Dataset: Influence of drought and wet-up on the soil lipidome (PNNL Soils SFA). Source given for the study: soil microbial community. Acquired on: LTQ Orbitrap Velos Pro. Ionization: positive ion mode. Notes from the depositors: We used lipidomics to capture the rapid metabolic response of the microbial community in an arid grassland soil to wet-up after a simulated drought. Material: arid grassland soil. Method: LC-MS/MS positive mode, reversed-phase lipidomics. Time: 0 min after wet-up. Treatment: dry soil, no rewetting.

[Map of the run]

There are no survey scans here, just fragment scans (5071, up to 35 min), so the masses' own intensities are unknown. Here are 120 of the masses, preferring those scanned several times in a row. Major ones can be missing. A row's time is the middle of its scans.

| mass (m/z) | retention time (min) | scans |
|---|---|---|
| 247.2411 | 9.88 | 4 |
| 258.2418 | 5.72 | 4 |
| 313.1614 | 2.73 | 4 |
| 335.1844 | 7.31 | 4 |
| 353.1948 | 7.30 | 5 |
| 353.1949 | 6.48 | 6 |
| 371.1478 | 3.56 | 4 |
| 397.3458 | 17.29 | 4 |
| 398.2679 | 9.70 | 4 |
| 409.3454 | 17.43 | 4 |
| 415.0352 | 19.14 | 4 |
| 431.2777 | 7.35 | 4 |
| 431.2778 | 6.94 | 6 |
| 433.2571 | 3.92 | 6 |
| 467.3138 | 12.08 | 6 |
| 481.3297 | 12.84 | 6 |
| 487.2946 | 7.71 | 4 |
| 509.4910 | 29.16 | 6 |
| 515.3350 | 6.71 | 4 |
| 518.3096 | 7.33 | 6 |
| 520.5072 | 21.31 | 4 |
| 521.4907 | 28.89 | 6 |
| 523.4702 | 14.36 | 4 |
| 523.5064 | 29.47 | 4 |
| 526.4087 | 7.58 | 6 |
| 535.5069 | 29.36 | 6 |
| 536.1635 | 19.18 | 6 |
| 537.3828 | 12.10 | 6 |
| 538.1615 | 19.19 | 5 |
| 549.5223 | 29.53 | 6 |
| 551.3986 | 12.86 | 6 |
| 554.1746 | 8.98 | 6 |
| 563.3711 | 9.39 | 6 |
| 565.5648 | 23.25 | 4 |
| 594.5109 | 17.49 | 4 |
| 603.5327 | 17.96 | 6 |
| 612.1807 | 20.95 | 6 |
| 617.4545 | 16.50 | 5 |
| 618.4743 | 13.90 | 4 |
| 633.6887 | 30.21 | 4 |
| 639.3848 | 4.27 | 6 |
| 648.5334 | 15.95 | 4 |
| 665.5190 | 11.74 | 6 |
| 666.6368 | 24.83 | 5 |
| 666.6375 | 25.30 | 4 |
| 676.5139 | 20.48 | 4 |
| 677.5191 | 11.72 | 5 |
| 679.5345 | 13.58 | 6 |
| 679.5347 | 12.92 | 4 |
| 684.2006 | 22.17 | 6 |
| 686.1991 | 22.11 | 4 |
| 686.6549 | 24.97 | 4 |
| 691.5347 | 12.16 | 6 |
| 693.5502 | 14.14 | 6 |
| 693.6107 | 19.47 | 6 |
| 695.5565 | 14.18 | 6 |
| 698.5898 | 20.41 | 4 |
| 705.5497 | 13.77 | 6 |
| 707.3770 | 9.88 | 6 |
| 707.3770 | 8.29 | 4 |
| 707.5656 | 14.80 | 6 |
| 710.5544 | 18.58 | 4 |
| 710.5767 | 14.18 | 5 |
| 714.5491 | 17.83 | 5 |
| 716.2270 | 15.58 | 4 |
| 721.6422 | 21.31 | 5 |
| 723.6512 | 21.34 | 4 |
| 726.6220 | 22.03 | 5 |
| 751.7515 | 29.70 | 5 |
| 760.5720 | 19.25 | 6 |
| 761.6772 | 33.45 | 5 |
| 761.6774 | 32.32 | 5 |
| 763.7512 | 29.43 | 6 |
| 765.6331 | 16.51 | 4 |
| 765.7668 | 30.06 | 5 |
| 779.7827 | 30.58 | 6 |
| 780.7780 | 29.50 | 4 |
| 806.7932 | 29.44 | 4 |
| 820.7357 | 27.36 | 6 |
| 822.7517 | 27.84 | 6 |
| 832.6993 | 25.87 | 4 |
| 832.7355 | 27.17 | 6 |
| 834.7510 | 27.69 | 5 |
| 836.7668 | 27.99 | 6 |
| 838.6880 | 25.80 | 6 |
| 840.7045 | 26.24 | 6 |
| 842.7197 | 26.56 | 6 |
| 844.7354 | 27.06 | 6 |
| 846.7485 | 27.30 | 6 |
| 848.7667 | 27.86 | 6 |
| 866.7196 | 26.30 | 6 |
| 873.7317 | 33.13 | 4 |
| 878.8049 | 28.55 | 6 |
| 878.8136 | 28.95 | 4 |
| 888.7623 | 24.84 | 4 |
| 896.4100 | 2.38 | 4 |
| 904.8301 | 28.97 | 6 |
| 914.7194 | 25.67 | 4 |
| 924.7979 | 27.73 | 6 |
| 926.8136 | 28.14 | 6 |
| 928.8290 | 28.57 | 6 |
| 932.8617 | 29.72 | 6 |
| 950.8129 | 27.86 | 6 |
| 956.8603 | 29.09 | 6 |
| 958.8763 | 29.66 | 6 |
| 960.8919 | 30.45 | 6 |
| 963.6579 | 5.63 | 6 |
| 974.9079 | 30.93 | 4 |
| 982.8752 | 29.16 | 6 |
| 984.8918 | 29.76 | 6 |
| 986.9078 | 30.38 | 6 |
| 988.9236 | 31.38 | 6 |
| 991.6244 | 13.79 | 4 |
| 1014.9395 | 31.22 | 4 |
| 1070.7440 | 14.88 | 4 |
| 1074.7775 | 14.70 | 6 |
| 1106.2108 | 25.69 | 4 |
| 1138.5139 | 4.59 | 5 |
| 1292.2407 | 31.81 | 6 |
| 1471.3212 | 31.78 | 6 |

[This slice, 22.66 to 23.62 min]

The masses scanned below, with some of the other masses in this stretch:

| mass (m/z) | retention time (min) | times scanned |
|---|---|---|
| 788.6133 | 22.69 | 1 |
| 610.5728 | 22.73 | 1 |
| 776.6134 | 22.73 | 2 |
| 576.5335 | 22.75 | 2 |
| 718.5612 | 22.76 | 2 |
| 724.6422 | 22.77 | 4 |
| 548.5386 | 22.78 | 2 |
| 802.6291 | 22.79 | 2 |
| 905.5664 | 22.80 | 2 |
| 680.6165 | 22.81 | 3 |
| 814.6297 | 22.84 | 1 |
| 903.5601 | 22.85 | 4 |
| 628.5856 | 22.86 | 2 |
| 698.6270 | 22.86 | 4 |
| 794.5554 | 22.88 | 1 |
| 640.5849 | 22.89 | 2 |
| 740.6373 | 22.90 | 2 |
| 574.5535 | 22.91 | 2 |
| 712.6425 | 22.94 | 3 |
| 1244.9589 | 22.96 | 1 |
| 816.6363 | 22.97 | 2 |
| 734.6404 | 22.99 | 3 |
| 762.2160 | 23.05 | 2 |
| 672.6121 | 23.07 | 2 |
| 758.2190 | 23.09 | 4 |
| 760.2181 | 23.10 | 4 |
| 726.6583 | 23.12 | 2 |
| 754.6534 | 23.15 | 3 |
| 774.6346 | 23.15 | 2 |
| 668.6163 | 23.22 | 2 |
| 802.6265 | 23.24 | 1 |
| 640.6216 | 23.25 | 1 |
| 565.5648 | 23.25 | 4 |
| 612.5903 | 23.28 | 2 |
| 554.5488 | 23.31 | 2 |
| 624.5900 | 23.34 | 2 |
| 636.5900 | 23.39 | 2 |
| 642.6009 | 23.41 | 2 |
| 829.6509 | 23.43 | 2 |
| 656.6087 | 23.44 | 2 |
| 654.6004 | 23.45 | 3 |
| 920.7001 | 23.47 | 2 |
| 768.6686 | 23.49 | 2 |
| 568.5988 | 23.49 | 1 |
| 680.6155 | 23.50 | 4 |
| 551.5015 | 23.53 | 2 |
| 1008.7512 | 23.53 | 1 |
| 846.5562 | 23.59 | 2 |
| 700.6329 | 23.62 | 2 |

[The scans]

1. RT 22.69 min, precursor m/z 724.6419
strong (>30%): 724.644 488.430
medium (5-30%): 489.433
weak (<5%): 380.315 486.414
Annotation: Level 4: C44H86NO6+.
Assigned peaks: 380.315 C23H42NO3+ | 486.414 C28H56NO5+ | 488.430 C28H58NO5+ | 724.644 C44H86NO6+ precursor

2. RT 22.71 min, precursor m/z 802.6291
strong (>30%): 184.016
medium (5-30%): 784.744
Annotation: Best ion formula, uncertain: C45H89NO8P+. This scan alone may not settle the call.

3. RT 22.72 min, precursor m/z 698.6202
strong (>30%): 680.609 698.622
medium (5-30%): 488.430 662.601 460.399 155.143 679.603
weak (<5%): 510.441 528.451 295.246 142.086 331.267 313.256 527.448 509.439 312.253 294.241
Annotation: Likely inorganic or metal-containing ion. This scan alone may not settle the call. Confidence 0.78.

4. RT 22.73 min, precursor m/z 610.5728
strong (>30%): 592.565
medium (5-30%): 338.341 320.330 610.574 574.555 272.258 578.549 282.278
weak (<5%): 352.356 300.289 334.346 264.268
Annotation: Best ion formula, uncertain: C38H76NO4+. Confidence 0.78.
Assigned peaks: 272.258 C16H34NO2+ | 282.278 C18H36NO+ | 320.330 C22H42N+ | 338.341 C22H44NO+ | 352.356 C23H46NO+ | 574.555 C38H72NO2+ (loss of 2 H2O) | 578.549 C37H72NO3+ (loss of CH4O) | 592.565 C38H74NO3+ (loss of H2O) | 610.574 C38H76NO4+ precursor

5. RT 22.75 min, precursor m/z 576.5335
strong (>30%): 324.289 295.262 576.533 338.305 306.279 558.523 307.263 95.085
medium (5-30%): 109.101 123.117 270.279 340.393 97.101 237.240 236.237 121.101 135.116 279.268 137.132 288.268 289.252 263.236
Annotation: Best ion formula, uncertain: C37H70NO3+. Confidence 0.68.
Assigned peaks: 95.085 C7H11+ | 97.101 C7H13+ | 109.101 C8H13+ | 121.101 C9H13+ | 123.117 C9H15+ | 135.116 C10H15+ | 137.132 C10H17+ | 236.237 C16H30N+ | 263.236 C18H31O+ | 270.279 C17H36NO+ | 279.268 C19H35O+ | 288.268 C20H34N+ | 289.252 C20H33O+ | 295.262 C19H35O2+ | 306.279 C20H36NO+ | 307.263 C20H35O2+ | 324.289 C20H38NO2+ | 338.305 C21H40NO2+ | 340.393 C23H50N+ | 558.523 C37H68NO2+ (loss of H2O) | 576.533 C37H70NO3+ precursor

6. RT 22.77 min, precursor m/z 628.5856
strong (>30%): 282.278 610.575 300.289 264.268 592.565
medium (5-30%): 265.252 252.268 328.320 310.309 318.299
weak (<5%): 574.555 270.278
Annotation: C38H78NO5+; most likely C38H77NO5 as [M+H]+. No structure assigned. Confidence 0.99.
Assigned peaks: 252.268 C17H34N+ | 264.268 C18H34N+ | 265.252 C18H33O+ | 270.278 C17H36NO+ | 282.278 C18H36NO+ | 300.289 C18H38NO2+ | 310.309 C20H40NO+ | 318.299 C18H40NO3+ | 328.320 C20H42NO2+ | 574.555 C38H72NO2+ (loss of 3 H2O) | 592.565 C38H74NO3+ (loss of 2 H2O) | 610.575 C38H76NO4+ (loss of H2O)

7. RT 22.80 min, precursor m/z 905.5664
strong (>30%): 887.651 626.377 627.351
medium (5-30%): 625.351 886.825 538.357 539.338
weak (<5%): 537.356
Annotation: Best ion formula, uncertain: C55H75N4O7+. What was isolated is the M+2 isotope of that ion. Confidence 0.73.

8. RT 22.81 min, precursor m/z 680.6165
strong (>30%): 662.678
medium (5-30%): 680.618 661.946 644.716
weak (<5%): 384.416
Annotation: Likely inorganic or metal-containing ion. This scan alone may not settle the call. Confidence 0.78.

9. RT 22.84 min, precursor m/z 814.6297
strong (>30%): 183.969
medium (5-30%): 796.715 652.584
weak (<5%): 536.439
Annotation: Best ion formula, uncertain: C46H89NO8P+. Some main peaks are unassigned, so the spectrum may be mixed.

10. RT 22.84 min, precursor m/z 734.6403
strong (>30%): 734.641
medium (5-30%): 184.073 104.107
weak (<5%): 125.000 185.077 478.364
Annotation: A weak lead: PC O-34:0, C42H88NO6P, [M+H]+. Confidence 0.57.
Assigned peaks: 104.107 C5H14NO+ | 184.073 C5H15NO4P+ | 734.641 C42H89NO6P+ precursor

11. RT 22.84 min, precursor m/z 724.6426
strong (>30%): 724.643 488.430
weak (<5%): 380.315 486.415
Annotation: Precursor ion composition C44H86NO6+; no structure assigned.
Assigned peaks: 380.315 C23H42NO3+ | 486.415 C28H56NO5+ | 488.430 C28H58NO5+ | 724.643 C44H86NO6+ precursor

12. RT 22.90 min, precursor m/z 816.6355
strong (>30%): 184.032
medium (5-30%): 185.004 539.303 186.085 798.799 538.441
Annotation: Best ion formula, uncertain: C46H89NO8P+. What was isolated is the M+2 isotope of that ion.

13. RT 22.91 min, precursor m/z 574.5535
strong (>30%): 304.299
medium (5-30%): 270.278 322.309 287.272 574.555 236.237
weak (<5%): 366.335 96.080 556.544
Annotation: Composition C38H72NO2+; not identified further. Confidence 0.98.
Assigned peaks: 236.237 C16H30N+ | 270.278 C17H36NO+ | 287.272 C21H35+ | 304.299 C21H38N+ | 322.309 C21H40NO+ | 366.335 C23H44NO2+ | 574.555 C38H72NO2+ precursor

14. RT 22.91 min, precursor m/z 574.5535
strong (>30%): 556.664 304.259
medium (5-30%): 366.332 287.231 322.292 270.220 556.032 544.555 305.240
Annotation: Composition C38H72NO2+; not identified further. This scan alone may not settle the call. Some main peaks are unassigned, so the spectrum may be mixed.

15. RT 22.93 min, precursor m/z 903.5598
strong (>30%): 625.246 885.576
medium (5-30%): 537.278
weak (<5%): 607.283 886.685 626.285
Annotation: Best ion formula, uncertain: C55H75N4O7+. This scan alone may not settle the call. Some main peaks are unassigned, so the spectrum may be mixed.

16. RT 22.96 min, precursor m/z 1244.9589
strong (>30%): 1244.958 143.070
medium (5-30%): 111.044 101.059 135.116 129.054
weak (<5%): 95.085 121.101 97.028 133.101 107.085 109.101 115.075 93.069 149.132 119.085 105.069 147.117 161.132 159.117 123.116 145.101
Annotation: Low-mass fragments fit 161.132 C12H17+, 159.117 C12H15+, 149.132 C11H17+, 147.117 C11H15+, 145.101 C11H13+, 143.070 C7H11O3+, 135.116 C10H15+, 133.101 C10H13+, 129.054 C6H9O3+, 123.116 C9H15+, 121.101 C9H13+, 119.085 C9H11+, 115.075 C6H11O2+, 109.101 C8H13+, 107.085 C8H11+, 105.069 C8H9+, 95.085 C7H11+, 93.069 C7H9+.

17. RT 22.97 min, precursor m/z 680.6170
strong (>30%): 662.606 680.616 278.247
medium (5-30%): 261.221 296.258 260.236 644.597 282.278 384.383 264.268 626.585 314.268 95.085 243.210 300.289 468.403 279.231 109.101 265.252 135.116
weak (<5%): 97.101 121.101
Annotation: Composition C42H82NO5+; not identified further. Confidence 0.99.
Assigned peaks: 95.085 C7H11+ | 97.101 C7H13+ | 109.101 C8H13+ | 121.101 C9H13+ | 135.116 C10H15+ | 243.210 C18H27+ | 260.236 C18H30N+ | 261.221 C18H29O+ | 264.268 C18H34N+ | 265.252 C18H33O+ | 278.247 C18H32NO+ | 279.231 C18H31O2+ | 282.278 C18H36NO+ | 296.258 C18H34NO2+ | 300.289 C18H38NO2+ | 314.268 C18H36NO3+ | 384.383 C24H50NO2+ | 468.403 C28H54NO4+ | 626.585 C42H76NO2+ (loss of 3 H2O) | 644.597 C42H78NO3+ (loss of 2 H2O) | 662.606 C42H80NO4+ (loss of H2O) | 680.616 C42H82NO5+ precursor

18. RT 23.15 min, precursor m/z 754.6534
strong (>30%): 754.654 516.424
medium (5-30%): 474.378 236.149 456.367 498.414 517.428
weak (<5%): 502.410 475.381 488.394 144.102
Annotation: Lipid: DGTS 35:0 (C45H87NO7, [M+H]+).
Assigned peaks: 236.149 C10H22NO5+ | 456.367 C26H50NO5+ | 474.378 C26H52NO6+ | 488.394 C27H54NO6+ | 498.414 C29H56NO5+ | 502.410 C28H56NO6+ | 516.424 C29H58NO6+ | 754.654 C45H88NO7+ precursor

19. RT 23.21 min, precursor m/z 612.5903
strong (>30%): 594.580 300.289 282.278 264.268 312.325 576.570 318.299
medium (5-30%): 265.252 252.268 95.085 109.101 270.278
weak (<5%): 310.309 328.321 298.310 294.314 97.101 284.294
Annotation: C38H78NO4+; most likely C38H77NO4 as [M+H]+. No structure assigned. Confidence 1.00.
Assigned peaks: 95.085 C7H11+ | 109.101 C8H13+ | 252.268 C17H34N+ | 264.268 C18H34N+ | 265.252 C18H33O+ | 270.278 C17H36NO+ | 282.278 C18H36NO+ | 298.310 C19H40NO+ | 300.289 C18H38NO2+ | 310.309 C20H40NO+ | 312.325 C20H42NO+ | 318.299 C18H40NO3+ | 328.321 C20H42NO2+ | 576.570 C38H74NO2+ (loss of 2 H2O) | 594.580 C38H76NO3+ (loss of H2O)

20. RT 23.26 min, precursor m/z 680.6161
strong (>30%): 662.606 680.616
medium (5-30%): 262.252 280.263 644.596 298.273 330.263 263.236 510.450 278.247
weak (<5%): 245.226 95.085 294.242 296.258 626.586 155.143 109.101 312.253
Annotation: Composition C42H82NO5+; not identified further. Confidence 0.99.
Assigned peaks: 95.085 C7H11+ | 245.226 C18H29+ | 262.252 C18H32N+ | 263.236 C18H31O+ | 278.247 C18H32NO+ | 280.263 C18H34NO+ | 294.242 C18H32NO2+ | 296.258 C18H34NO2+ | 298.273 C18H36NO2+ | 330.263 C18H36NO4+ | 510.450 C31H60NO4+ (loss of C11H22O) | 644.596 C42H78NO3+ (loss of 2 H2O) | 662.606 C42H80NO4+ (loss of H2O) | 680.616 C42H82NO5+ precursor

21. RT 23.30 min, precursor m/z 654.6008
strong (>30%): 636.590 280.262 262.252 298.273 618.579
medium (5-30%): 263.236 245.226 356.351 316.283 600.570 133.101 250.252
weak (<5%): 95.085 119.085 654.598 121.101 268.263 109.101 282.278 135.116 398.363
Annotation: C40H80NO5+; most likely C40H79NO5 as [M+H]+. No structure assigned. Confidence 0.97.
Assigned peaks: 95.085 C7H11+ | 119.085 C9H11+ | 133.101 C10H13+ | 245.226 C18H29+ | 250.252 C17H32N+ | 262.252 C18H32N+ | 263.236 C18H31O+ | 280.262 C18H34NO+ | 298.273 C18H36NO2+ | 316.283 C18H38NO3+ | 356.351 C22H46NO2+ | 600.570 C40H74NO2+ (loss of 3 H2O) | 618.579 C40H76NO3+ (loss of 2 H2O) | 636.590 C40H78NO4+ (loss of H2O) | 654.598 C40H80NO5+ precursor

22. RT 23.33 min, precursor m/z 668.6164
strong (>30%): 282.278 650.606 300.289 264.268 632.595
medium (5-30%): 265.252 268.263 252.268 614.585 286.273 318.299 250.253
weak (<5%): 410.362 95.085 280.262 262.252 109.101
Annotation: Lipid Cer 41:1;O4 (C41H81NO5, [M+H]+); chains and positions are not fixed. Confidence 0.98.
Assigned peaks: 95.085 C7H11+ | 109.101 C8H13+ | 250.253 C17H32N+ | 252.268 C17H34N+ | 262.252 C18H32N+ | 264.268 C18H34N+ | 265.252 C18H33O+ | 268.263 C17H34NO+ | 280.262 C18H34NO+ | 282.278 C18H36NO+ | 286.273 C17H36NO2+ | 300.289 C18H38NO2+ | 318.299 C18H40NO3+ | 410.362 C25H48NO3+ | 614.585 C41H76NO2+ (loss of 3 H2O) | 632.595 C41H78NO3+ (loss of 2 H2O) | 650.606 C41H80NO4+ (loss of H2O)

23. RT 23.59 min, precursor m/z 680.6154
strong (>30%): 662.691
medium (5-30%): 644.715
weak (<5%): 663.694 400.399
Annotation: Likely inorganic or metal-containing ion. Confidence 0.80.

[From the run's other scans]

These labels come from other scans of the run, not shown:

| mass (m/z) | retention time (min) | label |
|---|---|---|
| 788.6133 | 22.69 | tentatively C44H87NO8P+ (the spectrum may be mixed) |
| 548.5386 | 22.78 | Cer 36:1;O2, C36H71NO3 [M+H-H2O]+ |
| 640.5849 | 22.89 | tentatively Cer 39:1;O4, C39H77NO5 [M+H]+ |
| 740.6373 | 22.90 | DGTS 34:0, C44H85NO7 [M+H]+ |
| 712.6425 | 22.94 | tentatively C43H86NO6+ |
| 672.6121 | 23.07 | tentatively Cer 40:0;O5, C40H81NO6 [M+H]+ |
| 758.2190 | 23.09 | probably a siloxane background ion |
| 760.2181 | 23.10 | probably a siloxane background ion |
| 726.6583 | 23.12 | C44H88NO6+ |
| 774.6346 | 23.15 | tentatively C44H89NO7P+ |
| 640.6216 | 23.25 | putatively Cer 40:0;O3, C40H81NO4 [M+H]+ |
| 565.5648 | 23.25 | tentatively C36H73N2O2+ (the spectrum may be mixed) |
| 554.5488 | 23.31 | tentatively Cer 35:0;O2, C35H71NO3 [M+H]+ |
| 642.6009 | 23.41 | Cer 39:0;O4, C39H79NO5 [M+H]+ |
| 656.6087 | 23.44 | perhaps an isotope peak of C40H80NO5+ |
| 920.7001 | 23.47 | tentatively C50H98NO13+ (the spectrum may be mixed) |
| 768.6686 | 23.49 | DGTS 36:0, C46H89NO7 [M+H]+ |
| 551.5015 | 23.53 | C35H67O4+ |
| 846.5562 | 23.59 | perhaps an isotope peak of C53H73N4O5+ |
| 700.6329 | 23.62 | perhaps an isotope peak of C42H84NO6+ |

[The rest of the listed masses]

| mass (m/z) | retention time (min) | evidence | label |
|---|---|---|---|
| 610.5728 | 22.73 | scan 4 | tentatively C38H76NO4+ |
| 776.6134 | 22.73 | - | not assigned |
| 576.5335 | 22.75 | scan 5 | tentatively C37H70NO3+ |
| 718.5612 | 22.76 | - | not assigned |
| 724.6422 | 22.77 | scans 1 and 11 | C44H86NO6+ |
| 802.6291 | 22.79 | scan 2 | tentatively C45H89NO8P+ |
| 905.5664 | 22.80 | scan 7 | perhaps an isotope peak of C55H75N4O7+ |
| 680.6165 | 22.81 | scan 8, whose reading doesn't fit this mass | not assigned |
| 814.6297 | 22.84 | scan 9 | tentatively C46H89NO8P+ (the spectrum may be mixed) |
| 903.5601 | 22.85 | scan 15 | tentatively C55H75N4O7+ (the spectrum may be mixed) |
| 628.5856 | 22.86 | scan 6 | probably C38H77NO5 [M+H]+ |
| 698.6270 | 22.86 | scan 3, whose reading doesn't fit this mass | not assigned |
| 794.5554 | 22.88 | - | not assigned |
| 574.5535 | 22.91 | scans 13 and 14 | C38H72NO2+ |
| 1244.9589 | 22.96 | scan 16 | not assigned |
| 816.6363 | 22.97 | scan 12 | perhaps an isotope peak of C46H89NO8P+ |
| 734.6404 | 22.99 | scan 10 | tentatively PC O-34:0, C42H88NO6P [M+H]+ |
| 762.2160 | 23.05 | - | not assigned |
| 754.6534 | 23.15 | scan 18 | DGTS 35:0, C45H87NO7 [M+H]+ |
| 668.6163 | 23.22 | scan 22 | Cer 41:1;O4, C41H81NO5 [M+H]+ |
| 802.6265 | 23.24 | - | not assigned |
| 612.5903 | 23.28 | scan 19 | probably C38H77NO4 [M+H]+ |
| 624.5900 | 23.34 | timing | probably [M+H-H2O]+ of the molecule that gives 642.6009 (Cer 39:0;O4) |
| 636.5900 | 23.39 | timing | probably [M+H-H2O]+ of the molecule that gives 654.6004 (C40H79NO5) |
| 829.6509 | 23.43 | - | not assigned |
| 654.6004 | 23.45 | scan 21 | probably C40H79NO5 [M+H]+ |
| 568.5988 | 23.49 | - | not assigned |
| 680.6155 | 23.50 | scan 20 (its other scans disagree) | C42H82NO5+ |
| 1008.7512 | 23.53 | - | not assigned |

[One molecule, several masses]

- At 23.41 min, 2 masses probably come from one molecule, Cer 39:0;O4 (C39H79NO5): 642.6009 [M+H]+ and 624.5900 [M+H-H2O]+.
- At 23.45 min, 2 masses probably come from one molecule, C40H79NO5: 654.6004 [M+H]+ and 636.5900 [M+H-H2O]+.